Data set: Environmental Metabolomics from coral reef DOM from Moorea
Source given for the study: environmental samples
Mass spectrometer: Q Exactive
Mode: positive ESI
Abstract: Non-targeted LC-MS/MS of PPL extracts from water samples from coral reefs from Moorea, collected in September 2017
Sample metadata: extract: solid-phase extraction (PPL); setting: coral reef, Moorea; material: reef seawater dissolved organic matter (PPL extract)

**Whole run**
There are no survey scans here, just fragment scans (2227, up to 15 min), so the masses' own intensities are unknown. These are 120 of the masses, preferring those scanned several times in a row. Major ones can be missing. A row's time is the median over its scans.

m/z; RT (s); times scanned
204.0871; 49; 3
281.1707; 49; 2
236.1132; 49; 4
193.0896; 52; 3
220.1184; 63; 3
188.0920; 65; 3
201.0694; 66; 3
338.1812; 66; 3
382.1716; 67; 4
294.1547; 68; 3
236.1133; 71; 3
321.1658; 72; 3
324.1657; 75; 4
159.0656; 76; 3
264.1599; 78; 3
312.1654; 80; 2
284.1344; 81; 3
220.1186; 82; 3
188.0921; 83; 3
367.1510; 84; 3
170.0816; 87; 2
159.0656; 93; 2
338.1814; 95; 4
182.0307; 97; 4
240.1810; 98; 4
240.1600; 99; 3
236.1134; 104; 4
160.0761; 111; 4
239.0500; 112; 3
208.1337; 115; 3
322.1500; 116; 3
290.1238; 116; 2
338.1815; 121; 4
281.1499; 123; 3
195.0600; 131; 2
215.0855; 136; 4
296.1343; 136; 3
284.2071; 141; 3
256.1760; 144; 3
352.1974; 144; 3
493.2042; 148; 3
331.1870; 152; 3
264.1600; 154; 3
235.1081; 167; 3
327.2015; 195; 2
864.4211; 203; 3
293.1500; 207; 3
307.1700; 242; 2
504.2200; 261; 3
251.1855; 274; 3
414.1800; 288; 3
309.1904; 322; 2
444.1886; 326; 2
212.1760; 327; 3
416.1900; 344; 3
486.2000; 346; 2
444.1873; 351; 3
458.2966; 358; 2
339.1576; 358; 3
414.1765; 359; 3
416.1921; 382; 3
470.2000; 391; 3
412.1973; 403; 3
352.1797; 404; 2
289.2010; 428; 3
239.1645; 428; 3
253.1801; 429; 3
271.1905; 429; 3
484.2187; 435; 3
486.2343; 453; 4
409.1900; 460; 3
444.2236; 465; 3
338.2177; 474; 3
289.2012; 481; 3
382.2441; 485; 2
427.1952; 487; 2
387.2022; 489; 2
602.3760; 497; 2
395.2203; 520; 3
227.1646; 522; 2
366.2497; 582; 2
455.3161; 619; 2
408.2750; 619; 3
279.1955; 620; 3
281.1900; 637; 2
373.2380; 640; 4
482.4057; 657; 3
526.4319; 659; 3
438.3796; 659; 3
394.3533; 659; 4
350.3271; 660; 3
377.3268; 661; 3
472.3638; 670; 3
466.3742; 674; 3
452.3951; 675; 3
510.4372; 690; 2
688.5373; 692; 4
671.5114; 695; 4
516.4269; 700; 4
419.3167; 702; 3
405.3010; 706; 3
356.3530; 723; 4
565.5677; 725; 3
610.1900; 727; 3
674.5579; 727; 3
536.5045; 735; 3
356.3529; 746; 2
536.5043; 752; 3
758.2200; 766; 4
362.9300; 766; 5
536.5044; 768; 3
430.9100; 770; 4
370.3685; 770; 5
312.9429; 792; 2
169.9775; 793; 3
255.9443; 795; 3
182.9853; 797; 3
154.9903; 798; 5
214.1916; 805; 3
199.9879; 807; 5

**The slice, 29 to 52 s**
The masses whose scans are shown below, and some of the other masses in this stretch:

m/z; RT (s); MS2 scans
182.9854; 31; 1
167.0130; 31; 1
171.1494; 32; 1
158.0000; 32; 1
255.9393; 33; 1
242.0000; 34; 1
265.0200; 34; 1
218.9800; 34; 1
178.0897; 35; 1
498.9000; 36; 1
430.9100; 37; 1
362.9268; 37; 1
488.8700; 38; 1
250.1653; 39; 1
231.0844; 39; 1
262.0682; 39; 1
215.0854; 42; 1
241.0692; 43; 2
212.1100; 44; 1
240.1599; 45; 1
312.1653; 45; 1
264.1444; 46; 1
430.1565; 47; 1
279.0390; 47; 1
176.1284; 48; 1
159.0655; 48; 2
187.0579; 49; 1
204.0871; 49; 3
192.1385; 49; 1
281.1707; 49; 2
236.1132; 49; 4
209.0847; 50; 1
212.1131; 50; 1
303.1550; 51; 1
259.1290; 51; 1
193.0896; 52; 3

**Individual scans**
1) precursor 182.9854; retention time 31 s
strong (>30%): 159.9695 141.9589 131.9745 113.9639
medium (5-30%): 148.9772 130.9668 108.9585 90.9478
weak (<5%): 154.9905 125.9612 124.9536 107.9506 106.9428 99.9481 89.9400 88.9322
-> Reads as inorganic or metal-containing ion.

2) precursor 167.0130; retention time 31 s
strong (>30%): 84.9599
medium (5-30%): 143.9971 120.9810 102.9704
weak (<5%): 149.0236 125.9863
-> Reads as inorganic or metal-containing ion.

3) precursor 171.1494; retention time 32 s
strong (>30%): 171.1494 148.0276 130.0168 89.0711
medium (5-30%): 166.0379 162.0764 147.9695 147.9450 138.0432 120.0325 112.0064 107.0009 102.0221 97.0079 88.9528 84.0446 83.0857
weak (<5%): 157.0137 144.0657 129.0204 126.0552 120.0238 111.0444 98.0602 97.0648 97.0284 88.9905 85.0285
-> Composition C9H19N2O+; not identified further. This scan alone may not settle the call.

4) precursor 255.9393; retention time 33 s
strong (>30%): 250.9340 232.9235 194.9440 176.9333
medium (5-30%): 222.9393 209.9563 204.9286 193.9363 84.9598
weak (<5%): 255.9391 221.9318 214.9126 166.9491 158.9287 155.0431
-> Reads as inorganic or metal-containing ion.

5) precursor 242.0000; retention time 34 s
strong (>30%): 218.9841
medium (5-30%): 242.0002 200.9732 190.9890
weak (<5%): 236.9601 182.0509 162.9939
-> Reads as inorganic or metal-containing ion.

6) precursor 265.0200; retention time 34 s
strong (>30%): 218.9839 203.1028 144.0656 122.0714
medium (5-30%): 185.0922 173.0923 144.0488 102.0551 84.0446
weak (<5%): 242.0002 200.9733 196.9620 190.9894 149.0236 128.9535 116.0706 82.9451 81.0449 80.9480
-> Reads as inorganic or metal-containing ion. This scan alone may not settle the call.

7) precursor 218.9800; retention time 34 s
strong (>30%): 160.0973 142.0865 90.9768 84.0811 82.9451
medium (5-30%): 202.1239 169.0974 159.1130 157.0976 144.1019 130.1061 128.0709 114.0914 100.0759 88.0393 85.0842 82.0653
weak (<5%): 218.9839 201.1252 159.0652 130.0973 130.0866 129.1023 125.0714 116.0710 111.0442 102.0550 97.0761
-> Reads as inorganic or metal-containing ion. This scan alone may not settle the call.

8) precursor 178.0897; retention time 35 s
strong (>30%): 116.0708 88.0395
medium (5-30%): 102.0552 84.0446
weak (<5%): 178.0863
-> Composition C7H16NO2S+; not identified further.
Structure candidates for C7H16NO2S [M]+, most likely first: (3-amino-4-methoxy-4-oxobutyl)-dimethylsulfanium, COC(=O)C(N)CC[S+](C)C (0.31); something else (0.69)
Fragment ions: 84.0446 C4H6NO+; 88.0395 C3H6NO2+ loss of C4H10S; 102.0552 C4H8NO2+ loss of C3H8S; 116.0708 C5H10NO2+ loss of C2H6S

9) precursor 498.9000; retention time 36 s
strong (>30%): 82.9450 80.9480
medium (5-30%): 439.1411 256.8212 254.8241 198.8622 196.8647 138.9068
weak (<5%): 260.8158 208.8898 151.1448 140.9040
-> Reads as salt cluster ion.

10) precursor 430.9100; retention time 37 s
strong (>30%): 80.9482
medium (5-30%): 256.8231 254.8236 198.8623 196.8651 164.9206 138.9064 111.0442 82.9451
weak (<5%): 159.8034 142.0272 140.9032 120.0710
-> Reads as salt cluster ion.

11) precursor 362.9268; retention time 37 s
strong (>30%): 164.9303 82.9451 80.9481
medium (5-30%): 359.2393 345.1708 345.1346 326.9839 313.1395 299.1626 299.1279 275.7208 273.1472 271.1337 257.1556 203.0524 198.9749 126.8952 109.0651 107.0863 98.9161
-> Reads as salt cluster ion. This scan alone may not settle the call.

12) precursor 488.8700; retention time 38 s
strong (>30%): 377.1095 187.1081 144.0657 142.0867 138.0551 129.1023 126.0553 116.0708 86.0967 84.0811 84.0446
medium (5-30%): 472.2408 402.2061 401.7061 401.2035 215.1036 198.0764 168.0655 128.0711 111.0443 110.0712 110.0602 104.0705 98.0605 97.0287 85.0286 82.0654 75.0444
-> Small ions: 168.0655 C8H10NO3+, 144.0657 C6H10NO3+, 142.0867 C7H12NO2+, 138.0551 C7H8NO2+, 129.1023 C6H13N2O+, 128.0711 C6H10NO2+, 126.0553 C6H8NO2+, 116.0708 C5H10NO2+, 111.0443 C6H7O2+, 110.0712 C5H8N3+, 110.0602 C6H8NO+, 104.0705 C4H10NO2+, 98.0605 C5H8NO+, 97.0287 C5H5O2+, 86.0967 C5H12N+, 85.0286 C4H5O2+, 84.0811 C5H10N+, 84.0446 C4H6NO+, 82.0654 C5H8N+, 75.0444 C3H7O2+. No confident formula. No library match.

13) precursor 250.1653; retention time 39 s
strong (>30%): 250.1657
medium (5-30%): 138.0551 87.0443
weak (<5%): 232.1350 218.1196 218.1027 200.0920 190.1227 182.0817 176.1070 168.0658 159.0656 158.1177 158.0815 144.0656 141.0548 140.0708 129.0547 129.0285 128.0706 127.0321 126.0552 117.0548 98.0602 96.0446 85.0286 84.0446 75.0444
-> Tentative composition C11H24NO5+. Another ion of the same compound would help confirm this.

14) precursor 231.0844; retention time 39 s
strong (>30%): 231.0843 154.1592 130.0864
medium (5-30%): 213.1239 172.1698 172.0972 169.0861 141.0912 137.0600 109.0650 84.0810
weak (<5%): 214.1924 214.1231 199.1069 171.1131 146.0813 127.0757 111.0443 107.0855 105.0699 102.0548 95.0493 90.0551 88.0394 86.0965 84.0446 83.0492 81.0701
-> Small ions: 107.0855 C8H11+, 105.0699 C8H9+, 102.0548 C4H8NO2+, 95.0493 C6H7O+, 90.0551 C3H8NO2+, 88.0394 C3H6NO2+, 84.0810 C5H10N+, 84.0446 C4H6NO+, 83.0492 C5H7O+, 81.0701 C6H9+. No confident formula. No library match.

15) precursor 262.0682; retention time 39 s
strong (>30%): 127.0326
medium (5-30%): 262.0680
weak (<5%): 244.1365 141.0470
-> Candidate ion formulas, none certain: C9H16N3O2S2+, score 0.58. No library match.

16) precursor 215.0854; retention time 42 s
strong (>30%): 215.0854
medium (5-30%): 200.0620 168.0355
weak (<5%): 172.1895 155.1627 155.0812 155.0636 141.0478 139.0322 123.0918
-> Candidate ion formulas, none certain: C9H15N2O2S+, score 0.70. If right, neutral C9H14N2O2S, [M+H]+. Assuming C9H15N2O2S+: assigned ions: 155.0812 C7H11N2O2+, 155.0636 C7H11N2S+, 141.0478 C6H9N2S+, 123.0918 C7H11N2+. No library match.

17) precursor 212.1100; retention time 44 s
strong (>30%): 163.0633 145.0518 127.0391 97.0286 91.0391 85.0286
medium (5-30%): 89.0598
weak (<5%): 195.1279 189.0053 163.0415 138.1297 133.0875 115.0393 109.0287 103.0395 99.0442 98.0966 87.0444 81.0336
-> No confident formula. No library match.

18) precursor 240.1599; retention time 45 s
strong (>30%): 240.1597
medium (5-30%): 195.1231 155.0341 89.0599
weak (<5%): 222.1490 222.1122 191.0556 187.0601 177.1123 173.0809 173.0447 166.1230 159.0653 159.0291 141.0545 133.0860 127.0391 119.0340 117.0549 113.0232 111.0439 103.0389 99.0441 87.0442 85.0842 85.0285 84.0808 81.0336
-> Ion C13H22NO3+, likely [M+H]+ of C13H21NO3; structure open.

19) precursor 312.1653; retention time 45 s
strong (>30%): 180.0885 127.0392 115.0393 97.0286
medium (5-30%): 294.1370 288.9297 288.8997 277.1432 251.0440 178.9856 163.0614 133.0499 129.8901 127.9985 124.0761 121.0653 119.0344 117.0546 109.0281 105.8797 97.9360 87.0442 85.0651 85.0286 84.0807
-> Small ions: 133.0499 C5H9O4+, 119.0344 C4H7O4+, 117.0546 C5H9O3+, 109.0281 C6H5O2+, 97.0286 C5H5O2+, 87.0442 C4H7O2+, 85.0651 C5H9O+, 85.0286 C4H5O2+, 84.0807 C5H10N+. No confident formula. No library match.

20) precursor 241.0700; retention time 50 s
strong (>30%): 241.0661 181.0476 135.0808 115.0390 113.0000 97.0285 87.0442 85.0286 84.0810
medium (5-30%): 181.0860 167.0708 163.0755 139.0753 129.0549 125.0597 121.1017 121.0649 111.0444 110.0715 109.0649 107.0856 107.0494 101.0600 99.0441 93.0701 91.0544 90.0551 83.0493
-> Precursor loses C2H4O2 to 181.0476. Small ions: 167.0708 C9H11O3+, 135.0808 C9H11O+, 129.0549 C6H9O3+, 125.0597 C7H9O2+, 121.0649 C8H9O+, 115.0390 C5H7O3+, 111.0444 C6H7O2+, 110.0715 C5H8N3+, 109.0649 C7H9O+, 107.0856 C8H11+, 107.0494 C7H7O+, 101.0600 C5H9O2+, 99.0441 C5H7O2+, 97.0285 C5H5O2+, 93.0701 C7H9+, 91.0544 C7H7+, 90.0551 C3H8NO2+, 87.0442 C4H7O2+, 85.0286 C4H5O2+, 83.0493 C5H7O+. No confident formula. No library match.

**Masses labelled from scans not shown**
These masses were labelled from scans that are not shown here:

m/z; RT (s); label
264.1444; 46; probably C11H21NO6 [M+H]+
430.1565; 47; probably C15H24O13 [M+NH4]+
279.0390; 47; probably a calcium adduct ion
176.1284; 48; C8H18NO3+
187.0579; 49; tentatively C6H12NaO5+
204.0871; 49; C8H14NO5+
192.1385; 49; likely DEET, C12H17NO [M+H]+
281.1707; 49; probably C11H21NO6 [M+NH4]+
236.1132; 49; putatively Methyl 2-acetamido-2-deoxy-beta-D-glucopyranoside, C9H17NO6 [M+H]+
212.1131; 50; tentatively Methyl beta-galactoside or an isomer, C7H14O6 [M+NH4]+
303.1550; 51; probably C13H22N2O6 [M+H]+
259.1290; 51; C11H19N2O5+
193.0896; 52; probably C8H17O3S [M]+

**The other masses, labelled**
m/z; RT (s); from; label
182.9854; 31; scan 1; probably an inorganic or metal-containing ion
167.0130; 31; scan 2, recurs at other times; probably an inorganic or metal-containing ion (perhaps background, or a peak's tail)
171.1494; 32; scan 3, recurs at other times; probably C9H19N2O+ (perhaps background, or a peak's tail)
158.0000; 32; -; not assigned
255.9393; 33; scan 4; probably an inorganic or metal-containing ion
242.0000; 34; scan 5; probably an inorganic or metal-containing ion
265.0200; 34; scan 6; probably an inorganic or metal-containing ion
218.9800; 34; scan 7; probably an inorganic or metal-containing ion
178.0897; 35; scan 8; C7H16NO2S+
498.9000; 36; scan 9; probably a salt cluster ion
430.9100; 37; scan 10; probably a salt cluster ion
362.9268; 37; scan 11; probably a salt cluster ion
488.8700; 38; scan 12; not assigned
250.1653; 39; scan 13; tentatively C11H24NO5+
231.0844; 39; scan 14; not assigned
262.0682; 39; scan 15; not assigned
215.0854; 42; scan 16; not assigned
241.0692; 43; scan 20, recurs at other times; not assigned (perhaps background, or a peak's tail)
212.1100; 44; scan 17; not assigned
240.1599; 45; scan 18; probably C13H21NO3 [M+H]+
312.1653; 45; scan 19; not assigned
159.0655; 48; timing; probably [M+H-2H2O]+ of the molecule that gives 212.1131 (tentatively Methyl beta-galactoside or an isomer)
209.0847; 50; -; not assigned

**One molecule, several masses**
- At 50 s, 2 masses probably come from one molecule, tentatively Methyl beta-galactoside or an isomer (C7H14O6): 212.1131 [M+NH4]+ and 159.0655 [M+H-2H2O]+.